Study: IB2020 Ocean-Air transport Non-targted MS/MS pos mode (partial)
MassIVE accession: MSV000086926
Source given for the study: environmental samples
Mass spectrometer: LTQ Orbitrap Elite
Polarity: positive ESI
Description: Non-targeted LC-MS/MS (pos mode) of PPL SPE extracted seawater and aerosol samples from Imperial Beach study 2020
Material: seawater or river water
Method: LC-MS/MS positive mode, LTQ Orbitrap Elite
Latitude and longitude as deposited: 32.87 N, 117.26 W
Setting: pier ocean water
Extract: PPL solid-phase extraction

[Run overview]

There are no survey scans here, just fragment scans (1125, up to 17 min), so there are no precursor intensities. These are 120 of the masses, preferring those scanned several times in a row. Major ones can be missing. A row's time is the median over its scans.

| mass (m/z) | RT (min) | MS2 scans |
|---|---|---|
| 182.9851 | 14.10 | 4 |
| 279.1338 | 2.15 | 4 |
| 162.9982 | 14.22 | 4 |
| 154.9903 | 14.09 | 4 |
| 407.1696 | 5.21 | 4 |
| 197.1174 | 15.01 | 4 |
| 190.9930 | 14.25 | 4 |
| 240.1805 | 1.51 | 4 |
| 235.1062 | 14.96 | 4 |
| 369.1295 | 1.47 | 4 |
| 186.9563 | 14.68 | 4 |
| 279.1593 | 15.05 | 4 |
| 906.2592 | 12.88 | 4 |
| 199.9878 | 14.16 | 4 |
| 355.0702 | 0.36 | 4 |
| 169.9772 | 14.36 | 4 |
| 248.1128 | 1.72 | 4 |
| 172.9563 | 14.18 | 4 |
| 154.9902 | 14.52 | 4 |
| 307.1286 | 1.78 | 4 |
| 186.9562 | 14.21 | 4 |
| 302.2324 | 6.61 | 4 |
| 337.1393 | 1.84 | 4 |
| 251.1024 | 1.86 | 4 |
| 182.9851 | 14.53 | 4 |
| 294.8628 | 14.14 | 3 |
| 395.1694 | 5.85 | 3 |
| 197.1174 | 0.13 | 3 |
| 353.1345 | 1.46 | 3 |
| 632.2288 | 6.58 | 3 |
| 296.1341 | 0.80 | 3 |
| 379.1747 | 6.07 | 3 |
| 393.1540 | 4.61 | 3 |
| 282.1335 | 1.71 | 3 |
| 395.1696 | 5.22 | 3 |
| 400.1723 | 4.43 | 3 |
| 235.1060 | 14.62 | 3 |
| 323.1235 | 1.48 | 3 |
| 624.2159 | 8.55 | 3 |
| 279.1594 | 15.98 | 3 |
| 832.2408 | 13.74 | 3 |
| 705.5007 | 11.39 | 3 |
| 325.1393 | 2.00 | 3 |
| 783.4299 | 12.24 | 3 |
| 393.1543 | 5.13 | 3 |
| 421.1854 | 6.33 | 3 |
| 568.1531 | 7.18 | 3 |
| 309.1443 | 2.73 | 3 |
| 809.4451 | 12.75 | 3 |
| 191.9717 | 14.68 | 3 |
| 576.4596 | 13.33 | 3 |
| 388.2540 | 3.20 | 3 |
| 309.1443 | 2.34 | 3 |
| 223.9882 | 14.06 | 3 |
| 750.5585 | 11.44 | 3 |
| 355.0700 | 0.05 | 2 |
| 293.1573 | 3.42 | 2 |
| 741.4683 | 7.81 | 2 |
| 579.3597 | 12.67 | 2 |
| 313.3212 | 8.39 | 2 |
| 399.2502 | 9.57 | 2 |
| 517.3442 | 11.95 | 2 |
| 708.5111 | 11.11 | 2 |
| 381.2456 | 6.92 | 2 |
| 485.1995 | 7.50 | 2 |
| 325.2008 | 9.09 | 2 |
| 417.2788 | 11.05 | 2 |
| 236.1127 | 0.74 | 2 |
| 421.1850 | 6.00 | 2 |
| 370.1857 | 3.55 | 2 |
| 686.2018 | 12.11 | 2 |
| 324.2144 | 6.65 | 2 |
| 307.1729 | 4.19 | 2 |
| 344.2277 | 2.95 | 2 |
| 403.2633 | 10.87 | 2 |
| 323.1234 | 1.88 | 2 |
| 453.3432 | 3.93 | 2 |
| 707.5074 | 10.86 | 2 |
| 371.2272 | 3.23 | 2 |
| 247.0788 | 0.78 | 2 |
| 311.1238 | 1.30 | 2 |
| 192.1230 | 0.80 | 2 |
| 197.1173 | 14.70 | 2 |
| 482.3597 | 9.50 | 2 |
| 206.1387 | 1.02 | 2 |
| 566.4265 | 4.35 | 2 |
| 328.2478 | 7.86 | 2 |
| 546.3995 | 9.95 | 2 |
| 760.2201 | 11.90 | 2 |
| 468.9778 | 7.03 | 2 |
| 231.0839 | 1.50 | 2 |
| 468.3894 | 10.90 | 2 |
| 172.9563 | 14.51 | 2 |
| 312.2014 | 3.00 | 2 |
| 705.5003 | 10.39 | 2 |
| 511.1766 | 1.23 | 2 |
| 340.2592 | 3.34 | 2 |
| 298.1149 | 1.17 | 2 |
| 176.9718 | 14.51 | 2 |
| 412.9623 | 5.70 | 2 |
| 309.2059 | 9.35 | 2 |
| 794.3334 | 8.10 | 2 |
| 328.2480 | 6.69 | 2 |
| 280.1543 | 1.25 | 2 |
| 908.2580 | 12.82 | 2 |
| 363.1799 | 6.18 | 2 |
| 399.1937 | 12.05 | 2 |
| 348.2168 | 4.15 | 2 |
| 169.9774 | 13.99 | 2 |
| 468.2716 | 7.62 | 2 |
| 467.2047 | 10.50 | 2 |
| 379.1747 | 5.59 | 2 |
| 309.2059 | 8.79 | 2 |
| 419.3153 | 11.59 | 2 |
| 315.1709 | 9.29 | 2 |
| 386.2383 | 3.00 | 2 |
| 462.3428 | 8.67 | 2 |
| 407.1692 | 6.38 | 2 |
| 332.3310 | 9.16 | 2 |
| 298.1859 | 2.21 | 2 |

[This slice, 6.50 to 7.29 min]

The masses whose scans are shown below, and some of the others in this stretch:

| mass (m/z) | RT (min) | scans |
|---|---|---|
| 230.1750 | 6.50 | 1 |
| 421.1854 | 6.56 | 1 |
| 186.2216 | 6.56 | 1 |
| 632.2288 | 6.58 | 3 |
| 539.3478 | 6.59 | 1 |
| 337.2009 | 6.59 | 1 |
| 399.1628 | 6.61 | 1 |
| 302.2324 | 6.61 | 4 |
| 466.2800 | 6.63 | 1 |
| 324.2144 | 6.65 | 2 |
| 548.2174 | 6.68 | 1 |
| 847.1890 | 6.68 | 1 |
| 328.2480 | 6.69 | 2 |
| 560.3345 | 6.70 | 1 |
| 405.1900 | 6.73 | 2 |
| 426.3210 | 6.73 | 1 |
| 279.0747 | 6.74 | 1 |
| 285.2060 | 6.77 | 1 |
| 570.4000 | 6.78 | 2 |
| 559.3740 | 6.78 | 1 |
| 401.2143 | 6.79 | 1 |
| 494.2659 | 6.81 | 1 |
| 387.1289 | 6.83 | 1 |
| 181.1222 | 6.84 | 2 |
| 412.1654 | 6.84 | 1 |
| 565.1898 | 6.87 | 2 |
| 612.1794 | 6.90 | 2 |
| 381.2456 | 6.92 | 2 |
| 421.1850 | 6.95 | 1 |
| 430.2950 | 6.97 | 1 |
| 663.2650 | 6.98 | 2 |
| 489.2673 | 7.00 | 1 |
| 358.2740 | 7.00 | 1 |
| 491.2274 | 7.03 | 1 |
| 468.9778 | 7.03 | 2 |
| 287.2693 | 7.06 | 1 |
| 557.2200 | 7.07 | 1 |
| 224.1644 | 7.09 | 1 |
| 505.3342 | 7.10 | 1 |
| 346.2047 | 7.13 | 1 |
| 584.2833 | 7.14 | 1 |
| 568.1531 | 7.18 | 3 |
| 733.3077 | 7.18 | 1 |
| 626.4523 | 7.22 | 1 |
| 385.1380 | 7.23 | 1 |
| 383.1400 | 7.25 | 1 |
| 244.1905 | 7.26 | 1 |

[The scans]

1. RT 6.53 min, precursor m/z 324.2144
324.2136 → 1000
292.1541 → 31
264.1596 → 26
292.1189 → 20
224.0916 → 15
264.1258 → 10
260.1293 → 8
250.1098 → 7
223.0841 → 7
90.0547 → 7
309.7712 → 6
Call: Composition C16H31NNaO4+; not identified further. Another ion of the same compound would help confirm this.

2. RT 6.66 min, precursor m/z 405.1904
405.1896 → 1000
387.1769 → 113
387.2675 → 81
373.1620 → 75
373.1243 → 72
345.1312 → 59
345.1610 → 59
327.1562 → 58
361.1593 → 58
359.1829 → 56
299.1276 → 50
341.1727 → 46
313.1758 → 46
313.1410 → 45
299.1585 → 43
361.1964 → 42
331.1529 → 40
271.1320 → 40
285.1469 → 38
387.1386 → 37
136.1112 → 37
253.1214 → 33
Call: Composition C22H29O7+; not identified further. A better scan would help confirm this.

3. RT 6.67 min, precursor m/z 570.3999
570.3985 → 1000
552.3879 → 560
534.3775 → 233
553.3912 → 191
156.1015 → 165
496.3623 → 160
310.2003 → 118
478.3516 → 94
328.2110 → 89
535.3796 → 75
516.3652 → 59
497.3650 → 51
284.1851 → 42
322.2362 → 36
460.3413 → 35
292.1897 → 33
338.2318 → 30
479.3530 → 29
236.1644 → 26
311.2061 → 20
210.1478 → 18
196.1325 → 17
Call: Likely formula C31H55NO8 ([M+H]+, ion C31H56NO8+).
Assigned peaks: 570.3985 = precursor | 552.3879 = C31H54NO7+ (H2O lost) | 534.3775 = C31H52NO6+ (2 H2O lost) | 516.3652 = C31H50NO5+ (3 H2O lost) | 496.3623 = C28H50NO6+ (C3H6O2 lost) | 478.3516 = C28H48NO5+ (C3H8O3 lost) | 460.3413 = C28H46NO4+ | 338.2318 = C19H32NO4+ | 328.2110 = C17H30NO5+ | 322.2362 = C19H32NO3+ | 310.2003 = C17H28NO4+ | 292.1897 = C17H26NO3+ | 284.1851 = C15H26NO4+ | 236.1644 = C14H22NO2+ | 156.1015 = C8H14NO2+

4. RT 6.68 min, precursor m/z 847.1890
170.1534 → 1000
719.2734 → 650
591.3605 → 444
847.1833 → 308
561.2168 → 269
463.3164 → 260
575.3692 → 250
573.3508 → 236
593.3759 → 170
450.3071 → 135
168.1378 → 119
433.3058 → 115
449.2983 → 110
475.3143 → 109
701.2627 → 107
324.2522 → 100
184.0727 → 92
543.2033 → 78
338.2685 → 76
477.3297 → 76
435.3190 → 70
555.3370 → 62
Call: Low-mass fragments fit 170.1534 C10H20NO+, 168.1378 C10H18NO+. Formula: undetermined. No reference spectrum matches.

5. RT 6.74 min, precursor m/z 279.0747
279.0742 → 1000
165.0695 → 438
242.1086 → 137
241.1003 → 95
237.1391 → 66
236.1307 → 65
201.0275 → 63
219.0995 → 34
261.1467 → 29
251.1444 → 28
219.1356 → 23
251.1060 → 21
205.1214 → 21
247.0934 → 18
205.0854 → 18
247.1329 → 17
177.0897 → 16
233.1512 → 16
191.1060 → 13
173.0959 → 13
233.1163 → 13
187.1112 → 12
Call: Losses from the precursor: C6H6 to 201.0275. Low-mass fragments fit 165.0695 C13H9+. Formula: undetermined. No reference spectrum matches.

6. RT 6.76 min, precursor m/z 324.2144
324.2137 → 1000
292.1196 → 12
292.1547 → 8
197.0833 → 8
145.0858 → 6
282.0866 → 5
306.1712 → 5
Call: Composition C16H31NNaO4+; not identified further. Another ion of the same compound would help confirm this.

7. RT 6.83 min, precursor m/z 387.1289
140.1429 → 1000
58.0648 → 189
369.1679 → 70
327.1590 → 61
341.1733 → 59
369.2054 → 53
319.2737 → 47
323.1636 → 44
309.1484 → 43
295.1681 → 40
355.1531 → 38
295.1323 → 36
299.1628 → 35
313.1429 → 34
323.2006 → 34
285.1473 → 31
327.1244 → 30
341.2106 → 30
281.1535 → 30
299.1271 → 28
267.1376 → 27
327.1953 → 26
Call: Low-mass fragments fit 140.1429 C9H18N+, 58.0648 C3H8N+. Candidate ion formulas, none certain: C21H24ClN2OS+ 0.12. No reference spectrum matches.

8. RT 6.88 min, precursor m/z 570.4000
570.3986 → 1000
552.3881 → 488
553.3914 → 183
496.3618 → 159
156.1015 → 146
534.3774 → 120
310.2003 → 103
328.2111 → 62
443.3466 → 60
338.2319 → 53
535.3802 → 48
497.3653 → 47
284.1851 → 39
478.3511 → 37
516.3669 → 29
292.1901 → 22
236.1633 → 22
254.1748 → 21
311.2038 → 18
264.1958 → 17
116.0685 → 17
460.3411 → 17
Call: Likely formula C31H55NO8 ([M+H]+, ion C31H56NO8+).
Assigned peaks: 570.3986 = precursor | 552.3881 = C31H54NO7+ (H2O lost) | 534.3774 = C31H52NO6+ (2 H2O lost) | 516.3669 = C31H50NO5+ (3 H2O lost) | 496.3618 = C28H50NO6+ (C3H6O2 lost) | 478.3511 = C28H48NO5+ (C3H8O3 lost) | 338.2319 = C19H32NO4+ | 328.2111 = C17H30NO5+ | 310.2003 = C17H28NO4+ | 292.1901 = C17H26NO3+ | 284.1851 = C15H26NO4+ | 254.1748 = C14H24NO3+ | 236.1633 = C14H22NO2+ | 156.1015 = C8H14NO2+

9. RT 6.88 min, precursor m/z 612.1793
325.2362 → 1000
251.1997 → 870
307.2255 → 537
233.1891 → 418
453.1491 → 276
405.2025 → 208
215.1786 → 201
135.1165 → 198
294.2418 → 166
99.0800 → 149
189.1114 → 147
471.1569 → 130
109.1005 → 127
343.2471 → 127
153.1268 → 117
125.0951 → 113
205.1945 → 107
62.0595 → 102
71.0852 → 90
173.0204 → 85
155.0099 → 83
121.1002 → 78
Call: Low-mass fragments fit 153.1268 C10H17O+, 135.1165 C10H15+, 121.1002 C9H13+, 109.1005 C8H13+, 99.0800 C6H11O+, 71.0852 C5H11+, 62.0595 C2H8NO+. Formula: undetermined. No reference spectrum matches.

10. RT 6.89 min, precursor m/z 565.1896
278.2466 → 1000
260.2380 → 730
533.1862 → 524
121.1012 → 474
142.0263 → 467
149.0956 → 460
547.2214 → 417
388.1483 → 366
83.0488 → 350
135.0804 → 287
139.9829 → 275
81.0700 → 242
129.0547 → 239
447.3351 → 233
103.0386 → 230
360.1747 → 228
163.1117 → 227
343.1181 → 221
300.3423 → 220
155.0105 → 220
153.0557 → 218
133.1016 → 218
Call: Low-mass fragments fit 149.0956 C10H13O+, 103.0386 C4H7O3+, 83.0488 C5H7O+, 81.0700 C6H9+. Formula: undetermined. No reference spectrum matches.

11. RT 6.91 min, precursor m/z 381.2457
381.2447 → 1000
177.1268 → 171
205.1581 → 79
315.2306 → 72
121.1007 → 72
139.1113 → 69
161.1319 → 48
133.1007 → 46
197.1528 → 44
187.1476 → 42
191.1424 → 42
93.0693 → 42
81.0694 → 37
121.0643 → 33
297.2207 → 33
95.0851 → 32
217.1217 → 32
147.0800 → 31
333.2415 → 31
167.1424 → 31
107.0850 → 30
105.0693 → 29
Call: Losses from the precursor: CH4S to 333.2415. Candidate ion formulas, none certain: C22H37O3S+ 0.57. Assuming C22H37O3S+: assigned ions: 333.2415 C21H33O3+, 315.2306 C21H31O2+, 297.2207 C21H29O+, 217.1217 C14H17O2+, 205.1581 C14H21O+, 197.1528 C12H21O2+, 191.1424 C13H19O+, 187.1476 C14H19+, 177.1268 C12H17O+, 167.1424 C11H19O+, 161.1319 C12H17+, 147.0800 C10H11O+, 139.1113 C9H15O+, 133.1007 C10H13+, 121.1007 C9H13+, 121.0643 C8H9O+, 107.0850 C8H11+, 105.0693 C8H9+, 95.0851 C7H11+, 93.0693 C7H9+, 81.0694 C6H9+. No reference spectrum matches.

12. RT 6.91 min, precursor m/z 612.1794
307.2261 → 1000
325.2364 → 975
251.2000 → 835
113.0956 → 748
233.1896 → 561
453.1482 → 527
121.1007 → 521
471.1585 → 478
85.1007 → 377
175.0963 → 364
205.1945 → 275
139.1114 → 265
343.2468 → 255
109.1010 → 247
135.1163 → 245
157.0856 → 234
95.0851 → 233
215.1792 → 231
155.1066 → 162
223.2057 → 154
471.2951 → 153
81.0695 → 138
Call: Losses from the precursor: C2H8NO4P to 471.1585. Low-mass fragments fit 157.0856 C8H13O3+, 139.1114 C9H15O+, 135.1163 C10H15+, 121.1007 C9H13+, 113.0956 C7H13O+, 109.1010 C8H13+, 95.0851 C7H11+, 85.1007 C6H13+, 81.0695 C6H9+. Formula: undetermined. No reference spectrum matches.

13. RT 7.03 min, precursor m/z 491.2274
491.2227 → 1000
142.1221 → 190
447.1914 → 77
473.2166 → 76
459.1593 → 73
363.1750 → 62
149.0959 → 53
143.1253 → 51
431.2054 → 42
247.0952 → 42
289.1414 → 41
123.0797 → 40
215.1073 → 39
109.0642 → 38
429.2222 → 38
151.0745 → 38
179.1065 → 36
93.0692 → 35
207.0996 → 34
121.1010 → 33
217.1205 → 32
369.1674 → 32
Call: Losses from the precursor: C2H4O2 to 431.2054. Low-mass fragments fit 149.0959 C10H13O+, 142.1221 C8H16NO+, 123.0797 C8H11O+, 121.1010 C9H13+, 109.0642 C7H9O+, 93.0692 C7H9+. Formula: undetermined. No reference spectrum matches.

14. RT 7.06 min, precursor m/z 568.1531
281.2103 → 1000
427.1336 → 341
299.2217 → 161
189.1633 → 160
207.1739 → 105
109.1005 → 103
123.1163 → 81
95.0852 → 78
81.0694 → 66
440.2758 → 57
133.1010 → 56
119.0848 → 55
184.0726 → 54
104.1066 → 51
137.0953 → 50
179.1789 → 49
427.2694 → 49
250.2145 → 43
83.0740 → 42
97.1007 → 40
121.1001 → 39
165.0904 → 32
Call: Losses from the precursor: C2H8NO4P to 427.1336. Low-mass fragments fit 137.0953 C9H13O+, 133.1010 C10H13+, 123.1163 C9H15+, 119.0848 C9H11+, 109.1005 C8H13+, 104.1066 C5H14NO+, 95.0852 C7H11+, 81.0694 C6H9+. Formula: undetermined. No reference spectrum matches.

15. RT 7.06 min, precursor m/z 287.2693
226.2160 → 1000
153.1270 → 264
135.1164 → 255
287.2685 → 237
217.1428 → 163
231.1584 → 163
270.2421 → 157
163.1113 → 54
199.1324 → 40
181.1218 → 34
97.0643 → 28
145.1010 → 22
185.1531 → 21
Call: Likely formula C16H34N2O2 ([M+H]+, ion C16H35N2O2+).
Assigned peaks: 287.2685 = precursor | 270.2421 = C16H32NO2+ (NH3 lost) | 226.2160 = C14H28NO+ (C2H7NO lost) | 153.1270 = C10H17O+ | 135.1164 = C10H15+

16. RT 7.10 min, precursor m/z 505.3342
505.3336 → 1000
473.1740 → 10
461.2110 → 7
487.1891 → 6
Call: Tentative composition C24H50NaO9+. Another ion of the same compound would help confirm this.

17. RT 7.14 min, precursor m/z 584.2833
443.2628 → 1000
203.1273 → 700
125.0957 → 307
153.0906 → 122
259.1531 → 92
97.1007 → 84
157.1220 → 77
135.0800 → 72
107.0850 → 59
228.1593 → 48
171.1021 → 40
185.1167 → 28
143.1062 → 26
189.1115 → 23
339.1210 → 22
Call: Losses from the precursor: C2H8NO4P to 443.2628. Low-mass fragments fit 157.1220 C9H17O2+, 153.0906 C9H13O2+, 135.0800 C9H11O+, 125.0957 C8H13O+, 107.0850 C8H11+, 97.1007 C7H13+. Formula: undetermined. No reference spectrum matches.

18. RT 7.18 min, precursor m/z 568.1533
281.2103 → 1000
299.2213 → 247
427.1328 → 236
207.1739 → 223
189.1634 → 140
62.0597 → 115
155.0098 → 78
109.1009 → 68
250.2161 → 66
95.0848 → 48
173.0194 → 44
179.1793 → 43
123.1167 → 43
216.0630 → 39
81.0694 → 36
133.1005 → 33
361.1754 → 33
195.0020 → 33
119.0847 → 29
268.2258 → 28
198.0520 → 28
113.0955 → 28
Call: Losses from the precursor: C2H8NO4P to 427.1328. Low-mass fragments fit 109.1009 C8H13+, 62.0597 C2H8NO+. Formula: undetermined. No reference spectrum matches.

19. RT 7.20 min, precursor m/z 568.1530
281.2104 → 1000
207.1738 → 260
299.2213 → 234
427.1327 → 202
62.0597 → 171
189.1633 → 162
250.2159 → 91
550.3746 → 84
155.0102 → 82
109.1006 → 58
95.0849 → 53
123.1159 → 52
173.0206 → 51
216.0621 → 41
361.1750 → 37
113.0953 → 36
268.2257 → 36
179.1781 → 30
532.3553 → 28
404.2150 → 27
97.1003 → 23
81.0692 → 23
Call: Losses from the precursor: C2H8NO4P to 427.1327. Low-mass fragments fit 109.1006 C8H13+, 95.0849 C7H11+, 62.0597 C2H8NO+. Candidate ion formulas, none certain: C20H31N3O14P+ 0.23. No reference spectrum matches.

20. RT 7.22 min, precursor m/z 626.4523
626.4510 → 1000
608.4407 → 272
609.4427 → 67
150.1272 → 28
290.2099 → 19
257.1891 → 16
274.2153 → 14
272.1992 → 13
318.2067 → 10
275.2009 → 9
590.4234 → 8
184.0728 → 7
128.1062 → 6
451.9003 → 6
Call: Tentative composition C37H60N3O5+.
Assigned peaks: 626.4510 = precursor | 608.4407 = C37H58N3O4+ (H2O lost) | 290.2099 = C18H28NO2+ | 274.2153 = C18H28NO+ | 272.1992 = C18H26NO+ | 257.1891 = C18H25O+ | 150.1272 = C10H16N+

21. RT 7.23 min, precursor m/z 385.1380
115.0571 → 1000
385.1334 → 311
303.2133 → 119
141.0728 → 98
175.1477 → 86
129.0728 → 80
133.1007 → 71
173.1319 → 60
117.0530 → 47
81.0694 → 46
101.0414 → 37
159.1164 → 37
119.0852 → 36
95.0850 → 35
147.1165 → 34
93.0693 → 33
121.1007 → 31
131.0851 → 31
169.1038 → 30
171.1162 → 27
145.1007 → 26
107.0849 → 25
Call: Low-mass fragments fit 173.1319 C13H17+, 133.1007 C10H13+. Formula: undetermined. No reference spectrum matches.

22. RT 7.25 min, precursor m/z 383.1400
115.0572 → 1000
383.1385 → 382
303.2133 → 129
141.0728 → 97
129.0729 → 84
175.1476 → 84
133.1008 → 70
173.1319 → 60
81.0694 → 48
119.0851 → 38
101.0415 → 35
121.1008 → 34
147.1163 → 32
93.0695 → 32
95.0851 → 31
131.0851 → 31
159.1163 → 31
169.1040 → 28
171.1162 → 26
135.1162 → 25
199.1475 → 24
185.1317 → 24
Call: Low-mass fragments fit 173.1319 C13H17+, 133.1008 C10H13+. Formula: undetermined. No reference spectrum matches.

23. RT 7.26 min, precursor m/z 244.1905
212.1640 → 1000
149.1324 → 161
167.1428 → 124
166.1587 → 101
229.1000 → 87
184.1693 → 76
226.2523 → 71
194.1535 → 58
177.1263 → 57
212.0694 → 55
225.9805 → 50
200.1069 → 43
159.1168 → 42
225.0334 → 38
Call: Likely formula C13H25NO3 ([M+H]+, ion C13H26NO3+).
Assigned peaks: 212.1640 = C12H22NO2+ (CH4O lost) | 194.1535 = C12H20NO+ | 184.1693 = C11H22NO+ (C2H4O2 lost) | 177.1263 = C12H17O+ | 167.1428 = C11H19O+ (C2H7NO2 lost) | 166.1587 = C11H20N+ (C2H6O3 lost) | 159.1168 = C12H15+ | 149.1324 = C11H17+

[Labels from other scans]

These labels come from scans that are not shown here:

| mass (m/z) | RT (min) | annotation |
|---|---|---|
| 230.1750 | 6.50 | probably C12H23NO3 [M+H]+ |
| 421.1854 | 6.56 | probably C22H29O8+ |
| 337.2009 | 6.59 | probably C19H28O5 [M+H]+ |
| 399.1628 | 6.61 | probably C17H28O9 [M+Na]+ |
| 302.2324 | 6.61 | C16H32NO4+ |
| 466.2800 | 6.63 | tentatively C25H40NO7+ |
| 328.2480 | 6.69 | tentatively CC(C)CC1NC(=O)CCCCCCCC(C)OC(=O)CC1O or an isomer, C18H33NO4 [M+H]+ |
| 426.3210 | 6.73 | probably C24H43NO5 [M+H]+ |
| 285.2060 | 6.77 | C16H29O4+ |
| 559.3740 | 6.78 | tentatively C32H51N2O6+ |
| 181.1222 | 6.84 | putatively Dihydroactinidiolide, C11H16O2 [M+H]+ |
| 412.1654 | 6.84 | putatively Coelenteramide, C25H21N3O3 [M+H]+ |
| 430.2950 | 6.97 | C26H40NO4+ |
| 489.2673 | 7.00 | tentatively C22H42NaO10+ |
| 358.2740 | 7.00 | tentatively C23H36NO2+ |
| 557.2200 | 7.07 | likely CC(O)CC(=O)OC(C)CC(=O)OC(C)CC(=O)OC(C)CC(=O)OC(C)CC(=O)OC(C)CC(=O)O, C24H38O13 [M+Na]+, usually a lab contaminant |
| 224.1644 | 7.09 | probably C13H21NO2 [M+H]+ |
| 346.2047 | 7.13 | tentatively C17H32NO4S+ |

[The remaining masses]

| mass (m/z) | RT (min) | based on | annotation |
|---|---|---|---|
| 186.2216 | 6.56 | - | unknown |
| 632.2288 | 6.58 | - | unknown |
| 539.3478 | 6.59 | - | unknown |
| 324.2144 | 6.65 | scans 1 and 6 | probably C16H31NNaO4+ |
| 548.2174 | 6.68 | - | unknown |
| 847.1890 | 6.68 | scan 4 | unknown |
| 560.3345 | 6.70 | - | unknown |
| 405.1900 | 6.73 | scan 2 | probably C22H29O7+ |
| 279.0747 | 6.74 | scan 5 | unknown |
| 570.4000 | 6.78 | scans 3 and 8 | probably C31H55NO8 [M+H]+ |
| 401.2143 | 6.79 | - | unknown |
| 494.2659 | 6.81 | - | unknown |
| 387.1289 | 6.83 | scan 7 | unknown |
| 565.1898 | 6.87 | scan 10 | unknown |
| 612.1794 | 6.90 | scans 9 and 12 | unknown |
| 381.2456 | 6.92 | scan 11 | unknown |
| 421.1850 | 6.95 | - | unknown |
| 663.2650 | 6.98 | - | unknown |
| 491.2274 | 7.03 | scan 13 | unknown |
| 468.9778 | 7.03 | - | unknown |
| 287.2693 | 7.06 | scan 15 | probably C16H34N2O2 [M+H]+ |
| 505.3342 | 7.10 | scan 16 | tentatively C24H50NaO9+ |
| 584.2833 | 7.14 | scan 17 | unknown |
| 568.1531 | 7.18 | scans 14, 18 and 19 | unknown |
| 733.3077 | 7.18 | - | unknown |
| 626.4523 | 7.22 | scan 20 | tentatively C37H60N3O5+ |
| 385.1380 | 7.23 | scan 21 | unknown |
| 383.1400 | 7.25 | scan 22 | unknown |
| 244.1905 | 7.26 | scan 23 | probably C13H25NO3 [M+H]+ |